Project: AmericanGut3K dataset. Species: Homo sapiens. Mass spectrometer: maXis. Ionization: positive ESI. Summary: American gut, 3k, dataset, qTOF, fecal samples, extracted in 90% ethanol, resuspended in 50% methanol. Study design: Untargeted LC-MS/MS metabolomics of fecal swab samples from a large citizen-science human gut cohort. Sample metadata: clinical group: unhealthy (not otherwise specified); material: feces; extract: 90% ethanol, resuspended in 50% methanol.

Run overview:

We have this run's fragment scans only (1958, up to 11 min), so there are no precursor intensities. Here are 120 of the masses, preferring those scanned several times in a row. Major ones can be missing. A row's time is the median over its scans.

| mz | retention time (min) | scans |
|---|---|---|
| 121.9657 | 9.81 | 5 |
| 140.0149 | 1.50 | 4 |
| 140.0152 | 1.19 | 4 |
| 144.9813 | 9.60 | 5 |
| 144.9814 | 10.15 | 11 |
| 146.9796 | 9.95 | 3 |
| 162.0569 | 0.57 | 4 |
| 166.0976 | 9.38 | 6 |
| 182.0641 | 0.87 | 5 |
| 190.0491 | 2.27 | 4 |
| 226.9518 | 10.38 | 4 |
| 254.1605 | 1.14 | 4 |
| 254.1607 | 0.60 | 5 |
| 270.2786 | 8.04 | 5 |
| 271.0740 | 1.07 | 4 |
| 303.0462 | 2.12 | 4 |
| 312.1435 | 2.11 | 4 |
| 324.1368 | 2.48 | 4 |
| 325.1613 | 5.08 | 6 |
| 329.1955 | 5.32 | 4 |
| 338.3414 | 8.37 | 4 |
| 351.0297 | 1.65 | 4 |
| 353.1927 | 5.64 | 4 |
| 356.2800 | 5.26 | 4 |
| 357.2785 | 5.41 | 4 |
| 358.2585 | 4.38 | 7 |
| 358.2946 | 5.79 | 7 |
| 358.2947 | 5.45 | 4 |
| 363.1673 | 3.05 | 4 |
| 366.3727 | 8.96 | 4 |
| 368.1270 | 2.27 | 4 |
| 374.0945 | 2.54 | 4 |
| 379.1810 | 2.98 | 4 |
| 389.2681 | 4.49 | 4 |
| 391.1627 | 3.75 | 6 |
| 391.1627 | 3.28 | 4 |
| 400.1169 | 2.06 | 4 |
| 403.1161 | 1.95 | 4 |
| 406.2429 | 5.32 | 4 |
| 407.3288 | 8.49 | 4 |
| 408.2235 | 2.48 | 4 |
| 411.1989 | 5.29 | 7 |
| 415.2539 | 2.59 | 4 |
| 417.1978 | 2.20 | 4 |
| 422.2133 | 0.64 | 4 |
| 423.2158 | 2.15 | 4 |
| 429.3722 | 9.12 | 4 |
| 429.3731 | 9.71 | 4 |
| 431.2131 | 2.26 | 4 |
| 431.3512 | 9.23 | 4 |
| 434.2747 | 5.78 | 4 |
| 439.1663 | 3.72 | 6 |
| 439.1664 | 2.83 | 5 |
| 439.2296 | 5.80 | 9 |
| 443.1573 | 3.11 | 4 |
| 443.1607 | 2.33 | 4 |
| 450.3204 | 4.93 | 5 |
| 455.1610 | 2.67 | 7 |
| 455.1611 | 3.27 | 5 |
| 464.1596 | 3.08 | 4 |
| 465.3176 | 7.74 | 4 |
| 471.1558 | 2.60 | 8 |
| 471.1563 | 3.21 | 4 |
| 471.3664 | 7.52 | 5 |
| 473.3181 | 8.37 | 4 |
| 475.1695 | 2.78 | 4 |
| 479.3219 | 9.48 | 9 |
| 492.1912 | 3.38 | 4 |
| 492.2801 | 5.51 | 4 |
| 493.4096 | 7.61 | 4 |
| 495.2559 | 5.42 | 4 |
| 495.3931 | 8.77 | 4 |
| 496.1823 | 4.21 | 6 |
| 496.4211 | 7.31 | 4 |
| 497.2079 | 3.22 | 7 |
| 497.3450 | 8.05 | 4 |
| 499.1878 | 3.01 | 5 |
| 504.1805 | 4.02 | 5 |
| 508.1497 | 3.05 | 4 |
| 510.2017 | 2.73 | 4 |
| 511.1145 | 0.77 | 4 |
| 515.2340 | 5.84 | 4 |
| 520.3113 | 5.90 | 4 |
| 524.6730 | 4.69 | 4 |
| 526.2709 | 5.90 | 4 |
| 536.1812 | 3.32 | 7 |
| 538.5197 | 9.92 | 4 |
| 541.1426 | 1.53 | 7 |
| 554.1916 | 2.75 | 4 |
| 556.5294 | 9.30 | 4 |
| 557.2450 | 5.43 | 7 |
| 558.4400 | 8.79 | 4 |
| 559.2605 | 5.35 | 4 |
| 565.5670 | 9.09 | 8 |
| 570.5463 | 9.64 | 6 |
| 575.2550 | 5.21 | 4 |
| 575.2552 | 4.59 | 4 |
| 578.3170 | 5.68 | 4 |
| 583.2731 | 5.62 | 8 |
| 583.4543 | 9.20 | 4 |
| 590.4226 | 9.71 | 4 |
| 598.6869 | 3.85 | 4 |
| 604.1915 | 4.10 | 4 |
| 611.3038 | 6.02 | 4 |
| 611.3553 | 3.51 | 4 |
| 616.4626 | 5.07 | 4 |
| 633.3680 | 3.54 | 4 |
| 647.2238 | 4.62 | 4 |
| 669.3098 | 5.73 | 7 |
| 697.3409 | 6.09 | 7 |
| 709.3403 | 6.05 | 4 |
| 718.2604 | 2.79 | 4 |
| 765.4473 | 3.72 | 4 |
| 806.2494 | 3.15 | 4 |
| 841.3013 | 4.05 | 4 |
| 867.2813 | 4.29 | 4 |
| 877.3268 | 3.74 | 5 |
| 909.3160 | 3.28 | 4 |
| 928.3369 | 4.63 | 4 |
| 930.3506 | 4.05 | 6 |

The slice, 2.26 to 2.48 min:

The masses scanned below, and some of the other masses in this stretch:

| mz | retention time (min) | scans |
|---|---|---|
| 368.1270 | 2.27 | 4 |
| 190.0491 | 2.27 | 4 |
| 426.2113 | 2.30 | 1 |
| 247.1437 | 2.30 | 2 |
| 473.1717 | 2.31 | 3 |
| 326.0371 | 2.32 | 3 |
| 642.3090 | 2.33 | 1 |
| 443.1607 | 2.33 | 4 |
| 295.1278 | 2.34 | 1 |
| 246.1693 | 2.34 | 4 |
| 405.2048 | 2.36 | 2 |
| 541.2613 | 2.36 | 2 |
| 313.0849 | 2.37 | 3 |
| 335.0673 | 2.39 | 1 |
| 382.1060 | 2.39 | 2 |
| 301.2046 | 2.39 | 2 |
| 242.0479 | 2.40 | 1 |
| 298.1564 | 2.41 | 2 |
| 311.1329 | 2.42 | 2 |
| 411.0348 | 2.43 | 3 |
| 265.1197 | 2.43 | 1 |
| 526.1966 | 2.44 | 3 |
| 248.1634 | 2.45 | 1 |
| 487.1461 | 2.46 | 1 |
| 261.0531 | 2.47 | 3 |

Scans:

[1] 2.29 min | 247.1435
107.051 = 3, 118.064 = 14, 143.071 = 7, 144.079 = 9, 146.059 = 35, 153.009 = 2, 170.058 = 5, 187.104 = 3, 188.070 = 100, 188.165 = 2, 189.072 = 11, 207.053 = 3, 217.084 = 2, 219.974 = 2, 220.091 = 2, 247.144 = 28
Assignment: The ion is C14H19N2O2+. A better scan would help confirm this.
Assigned peaks: 247.144: C14H19N2O2+ precursor; 188.070: C11H10NO2+ loss of C3H9N; 146.059: C9H8NO+; 118.064: C8H8N+

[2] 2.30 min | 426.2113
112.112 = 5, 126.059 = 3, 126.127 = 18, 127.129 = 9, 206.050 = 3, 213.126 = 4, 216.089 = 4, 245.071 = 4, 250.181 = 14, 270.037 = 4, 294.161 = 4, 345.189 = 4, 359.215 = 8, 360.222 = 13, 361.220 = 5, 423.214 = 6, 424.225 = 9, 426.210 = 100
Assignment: Small ions: 126.127 C8H16N+, 112.112 C7H14N+. No formula scored well. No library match.

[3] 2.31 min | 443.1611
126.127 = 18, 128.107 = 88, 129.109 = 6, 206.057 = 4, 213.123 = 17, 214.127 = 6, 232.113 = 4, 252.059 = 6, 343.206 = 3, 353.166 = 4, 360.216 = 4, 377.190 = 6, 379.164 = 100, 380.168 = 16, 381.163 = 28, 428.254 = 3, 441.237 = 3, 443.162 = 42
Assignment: C18H32KN2O6S+; most likely C18H32N2O6S as [M+K]+. No structure assigned. Another ion of the same compound would help confirm this.
Assigned peaks: 443.162: C18H32KN2O6S+ precursor; 128.107: C7H14NO+; 126.127: C8H16N+

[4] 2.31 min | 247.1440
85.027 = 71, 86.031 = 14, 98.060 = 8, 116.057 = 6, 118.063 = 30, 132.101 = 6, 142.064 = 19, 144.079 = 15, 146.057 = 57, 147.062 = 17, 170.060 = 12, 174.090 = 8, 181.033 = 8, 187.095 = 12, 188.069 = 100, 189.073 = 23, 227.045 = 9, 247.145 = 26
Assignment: The ion is C14H19N2O2+. A better scan would help confirm this.

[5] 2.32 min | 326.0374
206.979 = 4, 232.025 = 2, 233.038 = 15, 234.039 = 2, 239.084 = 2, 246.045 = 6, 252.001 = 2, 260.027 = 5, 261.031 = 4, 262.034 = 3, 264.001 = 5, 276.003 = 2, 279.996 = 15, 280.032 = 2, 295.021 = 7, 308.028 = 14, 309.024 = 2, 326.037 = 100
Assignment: Likely Urothion, CSc1c(C(O)CO)sc2nc3nc(N)[nH]c(=O)c3nc12 (C11H11N5O3S2, [M+H]+).
Ranked candidates for C11H11N5O3S2 [M+H]+: Urothion, CSc1c(C(O)CO)sc2nc3nc(N)[nH]c(=O)c3nc12 (74%); other (26%)
Assigned peaks: 326.037: C11H12N5O3S2+ precursor; 308.028: C11H10N5O2S2+ loss of H2O; 280.032: C10H10N5OS2+ loss of CH2O2; 279.996: C9H6N5O2S2+ loss of C2H6O; 264.001: C9H6N5OS2+ loss of C2H6O2; 261.031: C10H7N5O2S+•; 260.027: C7H10N5O2S2+ loss of C4H2O; 252.001: C8H6N5OS2+ loss of C3H6O2; 246.045: C10H8N5OS+ loss of CH4O2S

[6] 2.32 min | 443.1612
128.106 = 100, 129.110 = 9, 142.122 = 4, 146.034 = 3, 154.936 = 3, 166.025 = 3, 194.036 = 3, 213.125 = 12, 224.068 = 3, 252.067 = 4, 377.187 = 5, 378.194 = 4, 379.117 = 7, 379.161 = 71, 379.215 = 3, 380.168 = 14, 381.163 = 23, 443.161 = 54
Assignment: C18H32KN2O6S+; most likely C18H32N2O6S as [M+K]+. No structure assigned. Another ion of the same compound would help confirm this.
Assigned peaks: 443.161: C18H32KN2O6S+ precursor; 381.163: C17H30KN2O3S+ loss of CH2O3; 380.168: C17H29KN2O5+•; 379.161: C17H28KN2O5+ loss of CH4OS; 213.125: C10H22KO2+; 142.122: C8H16NO+; 128.106: C7H14NO+

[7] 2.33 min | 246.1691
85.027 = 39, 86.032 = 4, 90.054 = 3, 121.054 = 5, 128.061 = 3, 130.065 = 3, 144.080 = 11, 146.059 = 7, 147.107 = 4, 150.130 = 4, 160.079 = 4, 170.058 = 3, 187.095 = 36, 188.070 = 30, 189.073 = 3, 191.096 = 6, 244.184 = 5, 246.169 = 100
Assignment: The ion is C12H24NO4+.

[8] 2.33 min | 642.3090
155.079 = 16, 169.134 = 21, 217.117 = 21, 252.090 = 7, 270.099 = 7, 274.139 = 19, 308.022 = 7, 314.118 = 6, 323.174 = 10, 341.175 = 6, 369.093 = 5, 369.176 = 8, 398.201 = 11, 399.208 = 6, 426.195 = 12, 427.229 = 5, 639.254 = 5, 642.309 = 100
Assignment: C27H44N7O11+; most likely C27H43N7O11 as [M+H]+. No structure assigned. A better scan would help confirm this.
Assigned peaks: 642.309: C27H44N7O11+ precursor; 369.093: C15H17N2O9+; 323.174: C20H23N2O2+; 252.090: C15H12N2O2+•; 217.117: C9H17N2O4+; 169.134: C9H17N2O+; 155.079: C5H9N5O+•

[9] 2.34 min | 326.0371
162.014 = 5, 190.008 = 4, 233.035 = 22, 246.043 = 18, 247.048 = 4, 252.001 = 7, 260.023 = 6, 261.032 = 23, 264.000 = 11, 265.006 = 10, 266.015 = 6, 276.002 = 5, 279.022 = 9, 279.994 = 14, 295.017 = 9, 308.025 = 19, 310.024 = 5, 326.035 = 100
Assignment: Likely Urothion, CSc1c(C(O)CO)sc2nc3nc(N)[nH]c(=O)c3nc12 (C11H11N5O3S2, [M+H]+).
Ranked candidates for C11H11N5O3S2 [M+H]+: Urothion, CSc1c(C(O)CO)sc2nc3nc(N)[nH]c(=O)c3nc12 (76%); other (24%)
Assigned peaks: 326.035: C11H12N5O3S2+ precursor; 308.025: C11H10N5O2S2+ loss of H2O; 295.017: C10H9N5O2S2+•; 279.994: C9H6N5O2S2+ loss of C2H6O; 276.002: C10H6N5OS2+; 266.015: C9H8N5OS2+ loss of C2H4O2; 264.000: C9H6N5OS2+ loss of C2H6O2; 261.032: C10H7N5O2S+•; 260.023: C10H6N5O2S+; 252.001: C8H6N5OS2+ loss of C3H6O2; 246.043: C10H8N5OS+ loss of CH4O2S; 162.014: C4H8N3S2+

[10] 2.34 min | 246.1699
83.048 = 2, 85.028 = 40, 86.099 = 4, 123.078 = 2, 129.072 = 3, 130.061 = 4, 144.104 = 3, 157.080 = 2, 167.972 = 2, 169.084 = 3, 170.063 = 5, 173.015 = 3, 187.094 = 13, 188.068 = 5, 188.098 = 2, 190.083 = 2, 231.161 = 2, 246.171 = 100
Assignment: The ion is C12H24NO4+.
Assigned peaks: 246.171: C12H24NO4+ precursor; 85.028: C4H5O2+

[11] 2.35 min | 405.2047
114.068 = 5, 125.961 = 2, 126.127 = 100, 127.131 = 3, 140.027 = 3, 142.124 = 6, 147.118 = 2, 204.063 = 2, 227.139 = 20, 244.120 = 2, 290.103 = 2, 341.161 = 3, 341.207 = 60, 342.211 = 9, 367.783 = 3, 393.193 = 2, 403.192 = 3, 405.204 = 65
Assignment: Comes out with scan 3, and the two masses fit one molecule, C18H32N2O6S, as [M+K]+ there and [M+H]+ here. So this ion is probably C18H33N2O6S+.
Assigned peaks: 405.204: C18H33N2O6S+ precursor; 341.207: C17H29N2O5+ loss of CH4OS; 227.139: C11H19N2O3+; 126.127: C8H16N+

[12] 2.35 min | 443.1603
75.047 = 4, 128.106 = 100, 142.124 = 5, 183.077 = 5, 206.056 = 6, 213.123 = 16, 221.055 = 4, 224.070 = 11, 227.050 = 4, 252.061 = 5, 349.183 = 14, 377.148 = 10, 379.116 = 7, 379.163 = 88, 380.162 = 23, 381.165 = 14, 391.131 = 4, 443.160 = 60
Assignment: C18H32KN2O6S+; most likely C18H32N2O6S as [M+K]+. No structure assigned. Another ion of the same compound would help confirm this.
Assigned peaks: 443.160: C18H32KN2O6S+ precursor; 391.131: C14H28KN2O6S+ loss of C4H4; 379.163: C17H28KN2O5+ loss of CH4OS; 252.061: C10H15KNO4+; 224.070: C14H10NO2+; 221.055: C10H9N2O4+; 206.056: C9H13KNO2+; 128.106: C7H14NO+

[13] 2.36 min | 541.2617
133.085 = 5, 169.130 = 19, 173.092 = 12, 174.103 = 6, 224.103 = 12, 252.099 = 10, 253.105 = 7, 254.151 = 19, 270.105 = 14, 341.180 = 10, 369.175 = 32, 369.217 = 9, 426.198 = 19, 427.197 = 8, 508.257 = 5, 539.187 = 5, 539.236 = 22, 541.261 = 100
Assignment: C23H37N6O9+; most likely C23H36N6O9 as [M+H]+. No structure assigned. Likely class: Polypeptides. A better scan would help confirm this.
Assigned peaks: 541.261: C23H37N6O9+ precursor; 426.198: C18H28N5O7+; 369.175: C16H25N4O6+; 224.103: C10H14N3O3+; 174.103: C10H12N3+; 173.092: C7H13N2O3+; 133.085: C6H13O3+

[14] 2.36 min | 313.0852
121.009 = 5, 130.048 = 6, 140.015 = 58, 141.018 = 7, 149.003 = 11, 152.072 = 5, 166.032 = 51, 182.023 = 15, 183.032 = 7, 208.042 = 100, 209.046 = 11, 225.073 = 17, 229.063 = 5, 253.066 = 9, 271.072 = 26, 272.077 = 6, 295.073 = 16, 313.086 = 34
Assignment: Likely Acetaminophen mercapturate, CC(=O)Nc1ccc(O)c(SCC(NC(C)=O)C(=O)O)c1 (C13H16N2O5S, [M+H]+). Likely class: Carboxylic acids and derivatives.
Ranked candidates for C13H16N2O5S [M+H]+: Acetaminophen mercapturate, CC(=O)Nc1ccc(O)c(SCC(NC(C)=O)C(=O)O)c1 (73%); other (27%)
Assigned peaks: 313.086: C13H17N2O5S+ precursor; 295.073: C13H15N2O4S+ loss of H2O; 229.063: C9H13N2O3S+ loss of C4H4O2; 208.042: C10H10NO2S+; 183.032: C5H11O5S+; 166.032: C8H8NOS+; 140.015: C6H6NOS+

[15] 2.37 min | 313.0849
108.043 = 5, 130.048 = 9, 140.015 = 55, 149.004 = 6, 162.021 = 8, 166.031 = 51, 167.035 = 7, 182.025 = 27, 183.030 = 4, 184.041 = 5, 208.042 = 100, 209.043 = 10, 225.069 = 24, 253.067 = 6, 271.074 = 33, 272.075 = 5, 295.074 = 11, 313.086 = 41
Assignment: Likely Acetaminophen mercapturate, CC(=O)Nc1ccc(O)c(SCC(NC(C)=O)C(=O)O)c1 (C13H16N2O5S, [M+H]+). Likely class: Carboxylic acids and derivatives.
Ranked candidates for C13H16N2O5S [M+H]+: Acetaminophen mercapturate, CC(=O)Nc1ccc(O)c(SCC(NC(C)=O)C(=O)O)c1 (74%); other (26%)
Assigned peaks: 313.086: C13H17N2O5S+ precursor; 295.074: C13H15N2O4S+ loss of H2O; 271.074: C11H15N2O4S+ loss of C2H2O; 225.069: C10H13N2O2S+ loss of C3H4O3; 208.042: C10H10NO2S+; 166.031: C8H8NOS+; 162.021: C5H8NO3S+; 140.015: C6H6NOS+

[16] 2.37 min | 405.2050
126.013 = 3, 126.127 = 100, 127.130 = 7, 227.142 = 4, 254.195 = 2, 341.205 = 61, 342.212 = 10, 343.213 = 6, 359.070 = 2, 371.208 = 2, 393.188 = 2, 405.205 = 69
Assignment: Appears at about the same time as scan 3, and the two masses fit one molecule, C18H32N2O6S, as [M+K]+ there and [M+H]+ here. That would make the ion C18H33N2O6S+.
Assigned peaks: 405.205: C18H33N2O6S+ precursor; 343.213: C18H31O6+ loss of H2N2S; 341.205: C17H29N2O5+ loss of CH4OS; 126.127: C8H16N+

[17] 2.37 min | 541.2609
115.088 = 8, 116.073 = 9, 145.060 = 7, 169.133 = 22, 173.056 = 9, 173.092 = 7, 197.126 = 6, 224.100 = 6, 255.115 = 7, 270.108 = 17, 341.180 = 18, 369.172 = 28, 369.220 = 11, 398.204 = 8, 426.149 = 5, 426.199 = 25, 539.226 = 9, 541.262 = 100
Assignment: C23H37N6O9+; most likely C23H36N6O9 as [M+H]+. No structure assigned. Likely class: Polypeptides. A better scan would help confirm this.
Assigned peaks: 541.262: C23H37N6O9+ precursor; 426.199: C18H28N5O7+; 426.149: C18H24N3O9+; 398.204: C17H28N5O6+; 369.172: C11H25N6O8+; 270.108: C11H16N3O5+; 197.126: C8H15N5O+•; 173.092: C7H13N2O3+; 169.133: C9H17N2O+; 145.060: C5H9N2O3+

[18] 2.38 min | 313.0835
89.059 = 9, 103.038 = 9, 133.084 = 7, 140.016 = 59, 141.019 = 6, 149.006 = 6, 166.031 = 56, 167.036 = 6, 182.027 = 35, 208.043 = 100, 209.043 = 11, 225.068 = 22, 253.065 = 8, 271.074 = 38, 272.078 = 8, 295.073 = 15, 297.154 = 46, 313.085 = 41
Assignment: Likely Acetaminophen mercapturate, CC(=O)Nc1ccc(O)c(SCC(NC(C)=O)C(=O)O)c1 (C13H16N2O5S, [M+H]+). Likely class: Carboxylic acids and derivatives.
Ranked candidates for C13H16N2O5S [M+H]+: Acetaminophen mercapturate, CC(=O)Nc1ccc(O)c(SCC(NC(C)=O)C(=O)O)c1 (73%); other (27%)
Assigned peaks: 313.085: C13H17N2O5S+ precursor; 295.073: C13H15N2O4S+ loss of H2O; 271.074: C11H15N2O4S+ loss of C2H2O; 253.065: C11H13N2O3S+ loss of C2H4O2; 225.068: C10H13N2O2S+ loss of C3H4O3; 209.043: C10H9O5+; 208.043: C10H10NO2S+; 182.027: C8H8NO2S+; 166.031: C8H8NOS+; 140.016: C6H6NOS+; 103.038: C4H7O3+; 89.059: C4H9O2+

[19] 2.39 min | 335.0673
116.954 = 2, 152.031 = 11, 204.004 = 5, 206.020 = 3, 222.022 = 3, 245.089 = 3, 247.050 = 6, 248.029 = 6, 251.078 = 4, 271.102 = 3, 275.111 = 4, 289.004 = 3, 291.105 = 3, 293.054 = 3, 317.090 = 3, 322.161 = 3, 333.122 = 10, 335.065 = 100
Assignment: Elutes with scan 14, and the two masses fit one molecule, C13H16N2O5S, as [M+H]+ there and [M+Na]+ here. The ion is then C13H16N2NaO5S+.

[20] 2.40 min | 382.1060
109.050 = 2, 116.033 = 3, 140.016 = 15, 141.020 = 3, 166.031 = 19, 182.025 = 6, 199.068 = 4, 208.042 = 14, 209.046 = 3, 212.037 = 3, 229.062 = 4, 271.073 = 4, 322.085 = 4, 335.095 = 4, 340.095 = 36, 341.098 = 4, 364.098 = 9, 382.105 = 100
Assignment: Neutral losses: C2H2O to 340.095. No formula scored well. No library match.

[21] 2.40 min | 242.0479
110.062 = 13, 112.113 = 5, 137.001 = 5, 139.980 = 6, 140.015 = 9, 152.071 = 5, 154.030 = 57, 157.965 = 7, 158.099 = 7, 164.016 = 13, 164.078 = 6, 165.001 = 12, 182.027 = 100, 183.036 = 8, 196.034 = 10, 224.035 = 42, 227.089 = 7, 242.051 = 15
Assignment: Neutral losses: C2H4O2 to 182.027. Small ions: 152.071 C8H10NO2+. No formula scored well. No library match.

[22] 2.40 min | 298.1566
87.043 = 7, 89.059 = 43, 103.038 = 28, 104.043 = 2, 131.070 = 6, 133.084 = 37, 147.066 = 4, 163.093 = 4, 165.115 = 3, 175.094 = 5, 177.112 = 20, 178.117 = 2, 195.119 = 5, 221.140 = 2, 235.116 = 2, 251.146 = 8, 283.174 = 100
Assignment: Small ions: 89.059 C4H9O2+, 87.043 C4H7O2+. Often a marker: 89.059 (polyethylene glycol unit); isomers are possible. No formula scored well. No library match.

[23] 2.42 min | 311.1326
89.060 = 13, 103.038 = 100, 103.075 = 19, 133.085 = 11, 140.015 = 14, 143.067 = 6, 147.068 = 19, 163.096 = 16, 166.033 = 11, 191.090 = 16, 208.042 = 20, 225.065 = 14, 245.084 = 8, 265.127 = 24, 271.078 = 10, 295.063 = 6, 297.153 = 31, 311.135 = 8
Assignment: Tentative composition C12H23O9+.
Ranked candidates for C12H22O9 [M+H]+: COC(=O)OCCOCCOCCOCCOC(=O)OC (20%); other (80%)
Assigned peaks: 311.135: C12H23O9+ precursor; 265.127: C11H21O7+ loss of CH2O2; 191.090: C8H15O5+; 163.096: C7H15O4+; 133.085: C6H13O3+; 103.075: C5H11O2+; 103.038: C4H7O3+; 89.060: C4H9O2+

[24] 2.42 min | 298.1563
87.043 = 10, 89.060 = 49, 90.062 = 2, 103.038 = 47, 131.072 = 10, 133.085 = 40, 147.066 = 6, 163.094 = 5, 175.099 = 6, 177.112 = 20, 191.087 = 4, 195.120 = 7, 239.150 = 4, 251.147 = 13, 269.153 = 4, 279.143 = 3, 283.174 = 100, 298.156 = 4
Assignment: Small ions: 89.060 C4H9O2+, 87.043 C4H7O2+. Often a marker: 89.060 (polyethylene glycol unit); isomers are possible. No formula scored well. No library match.

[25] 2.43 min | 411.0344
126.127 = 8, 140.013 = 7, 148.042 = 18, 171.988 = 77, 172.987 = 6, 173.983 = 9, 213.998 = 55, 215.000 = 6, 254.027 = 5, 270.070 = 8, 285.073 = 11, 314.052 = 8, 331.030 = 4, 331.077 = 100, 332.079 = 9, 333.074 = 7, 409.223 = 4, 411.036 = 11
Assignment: Neutral losses: SO3 to 331.077. Small ions: 126.127 C8H16N+. No formula scored well. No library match.

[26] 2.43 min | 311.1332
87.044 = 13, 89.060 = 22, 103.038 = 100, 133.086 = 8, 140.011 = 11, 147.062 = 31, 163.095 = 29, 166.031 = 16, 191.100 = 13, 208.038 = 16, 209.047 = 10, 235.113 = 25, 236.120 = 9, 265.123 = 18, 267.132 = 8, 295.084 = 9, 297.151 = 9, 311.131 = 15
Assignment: C12H23O9+; most likely C12H22O9 as [M+H]+. No structure assigned.

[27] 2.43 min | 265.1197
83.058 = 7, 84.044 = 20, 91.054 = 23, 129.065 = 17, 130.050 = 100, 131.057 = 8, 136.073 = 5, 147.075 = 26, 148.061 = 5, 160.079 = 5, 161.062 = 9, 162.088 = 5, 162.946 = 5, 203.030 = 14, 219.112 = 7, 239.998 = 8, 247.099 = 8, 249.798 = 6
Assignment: Likely Phenylacetylglutamine, NC(=O)CCC(NC(=O)Cc1ccccc1)C(=O)O (C13H16N2O4, [M+H]+). Likely class: Carboxylic acids and derivatives.
Ranked candidates for C13H16N2O4 [M+H]+: Phenylacetylglutamine, NC(=O)CCC(NC(=O)Cc1ccccc1)C(=O)O (88%); other (12%)
Assigned peaks: 219.112: C12H15N2O2+ loss of CH2O2; 148.061: C5H10NO4+; 130.050: C5H8NO3+; 129.065: C5H9N2O2+; 91.054: C7H7+ benzyl/tropylium; 84.044: C4H6NO+

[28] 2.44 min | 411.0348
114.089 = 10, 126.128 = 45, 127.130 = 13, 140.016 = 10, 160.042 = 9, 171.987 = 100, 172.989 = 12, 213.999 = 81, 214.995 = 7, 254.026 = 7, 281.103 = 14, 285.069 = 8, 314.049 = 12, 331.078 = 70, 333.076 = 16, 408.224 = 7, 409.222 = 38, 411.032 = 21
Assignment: Neutral losses: SO3 to 331.078. Small ions: 126.128 C8H16N+. No formula scored well. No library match.

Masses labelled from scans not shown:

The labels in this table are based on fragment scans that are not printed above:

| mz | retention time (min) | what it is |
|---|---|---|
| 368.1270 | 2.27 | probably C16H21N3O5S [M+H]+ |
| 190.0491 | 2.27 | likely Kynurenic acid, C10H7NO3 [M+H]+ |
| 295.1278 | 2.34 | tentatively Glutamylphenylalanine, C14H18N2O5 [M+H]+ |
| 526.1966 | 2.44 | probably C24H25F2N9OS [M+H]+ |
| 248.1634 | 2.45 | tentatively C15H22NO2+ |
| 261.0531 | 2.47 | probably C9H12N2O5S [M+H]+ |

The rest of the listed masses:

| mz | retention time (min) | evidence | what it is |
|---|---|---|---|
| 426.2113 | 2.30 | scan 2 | unknown |
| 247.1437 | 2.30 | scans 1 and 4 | probably C14H19N2O2+ |
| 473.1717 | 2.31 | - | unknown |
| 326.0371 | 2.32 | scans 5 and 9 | likely Urothion, C11H11N5O3S2 [M+H]+ |
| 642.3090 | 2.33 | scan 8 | probably C27H43N7O11 [M+H]+ |
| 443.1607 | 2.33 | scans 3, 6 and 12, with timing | probably [M+K]+ of the molecule that gives 405.2048 (C18H32N2O6S) |
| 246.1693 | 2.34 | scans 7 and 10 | probably C12H24NO4+ |
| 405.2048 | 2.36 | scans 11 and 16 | probably C18H32N2O6S [M+H]+ |
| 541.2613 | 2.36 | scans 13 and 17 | probably C23H36N6O9 [M+H]+ |
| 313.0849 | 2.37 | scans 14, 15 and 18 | likely Acetaminophen mercapturate, C13H16N2O5S [M+H]+ |
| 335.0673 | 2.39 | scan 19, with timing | probably [M+Na]+ of the molecule that gives 313.0849 (likely Acetaminophen mercapturate) |
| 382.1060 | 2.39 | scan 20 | unknown |
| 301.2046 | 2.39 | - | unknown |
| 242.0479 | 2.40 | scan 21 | unknown |
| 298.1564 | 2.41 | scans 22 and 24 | unknown |
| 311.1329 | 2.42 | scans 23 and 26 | probably C12H22O9 [M+H]+ |
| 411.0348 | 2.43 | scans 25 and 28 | unknown |
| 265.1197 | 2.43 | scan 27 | likely Phenylacetylglutamine, C13H16N2O4 [M+H]+ |
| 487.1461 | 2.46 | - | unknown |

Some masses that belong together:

- At 2.36 min, 2 masses probably come from one molecule, C18H32N2O6S: 405.2048 [M+H]+ and 443.1607 [M+K]+.
- At 2.37 min, 2 masses probably come from one molecule, likely Acetaminophen mercapturate (C13H16N2O5S): 313.0849 [M+H]+ and 335.0673 [M+Na]+.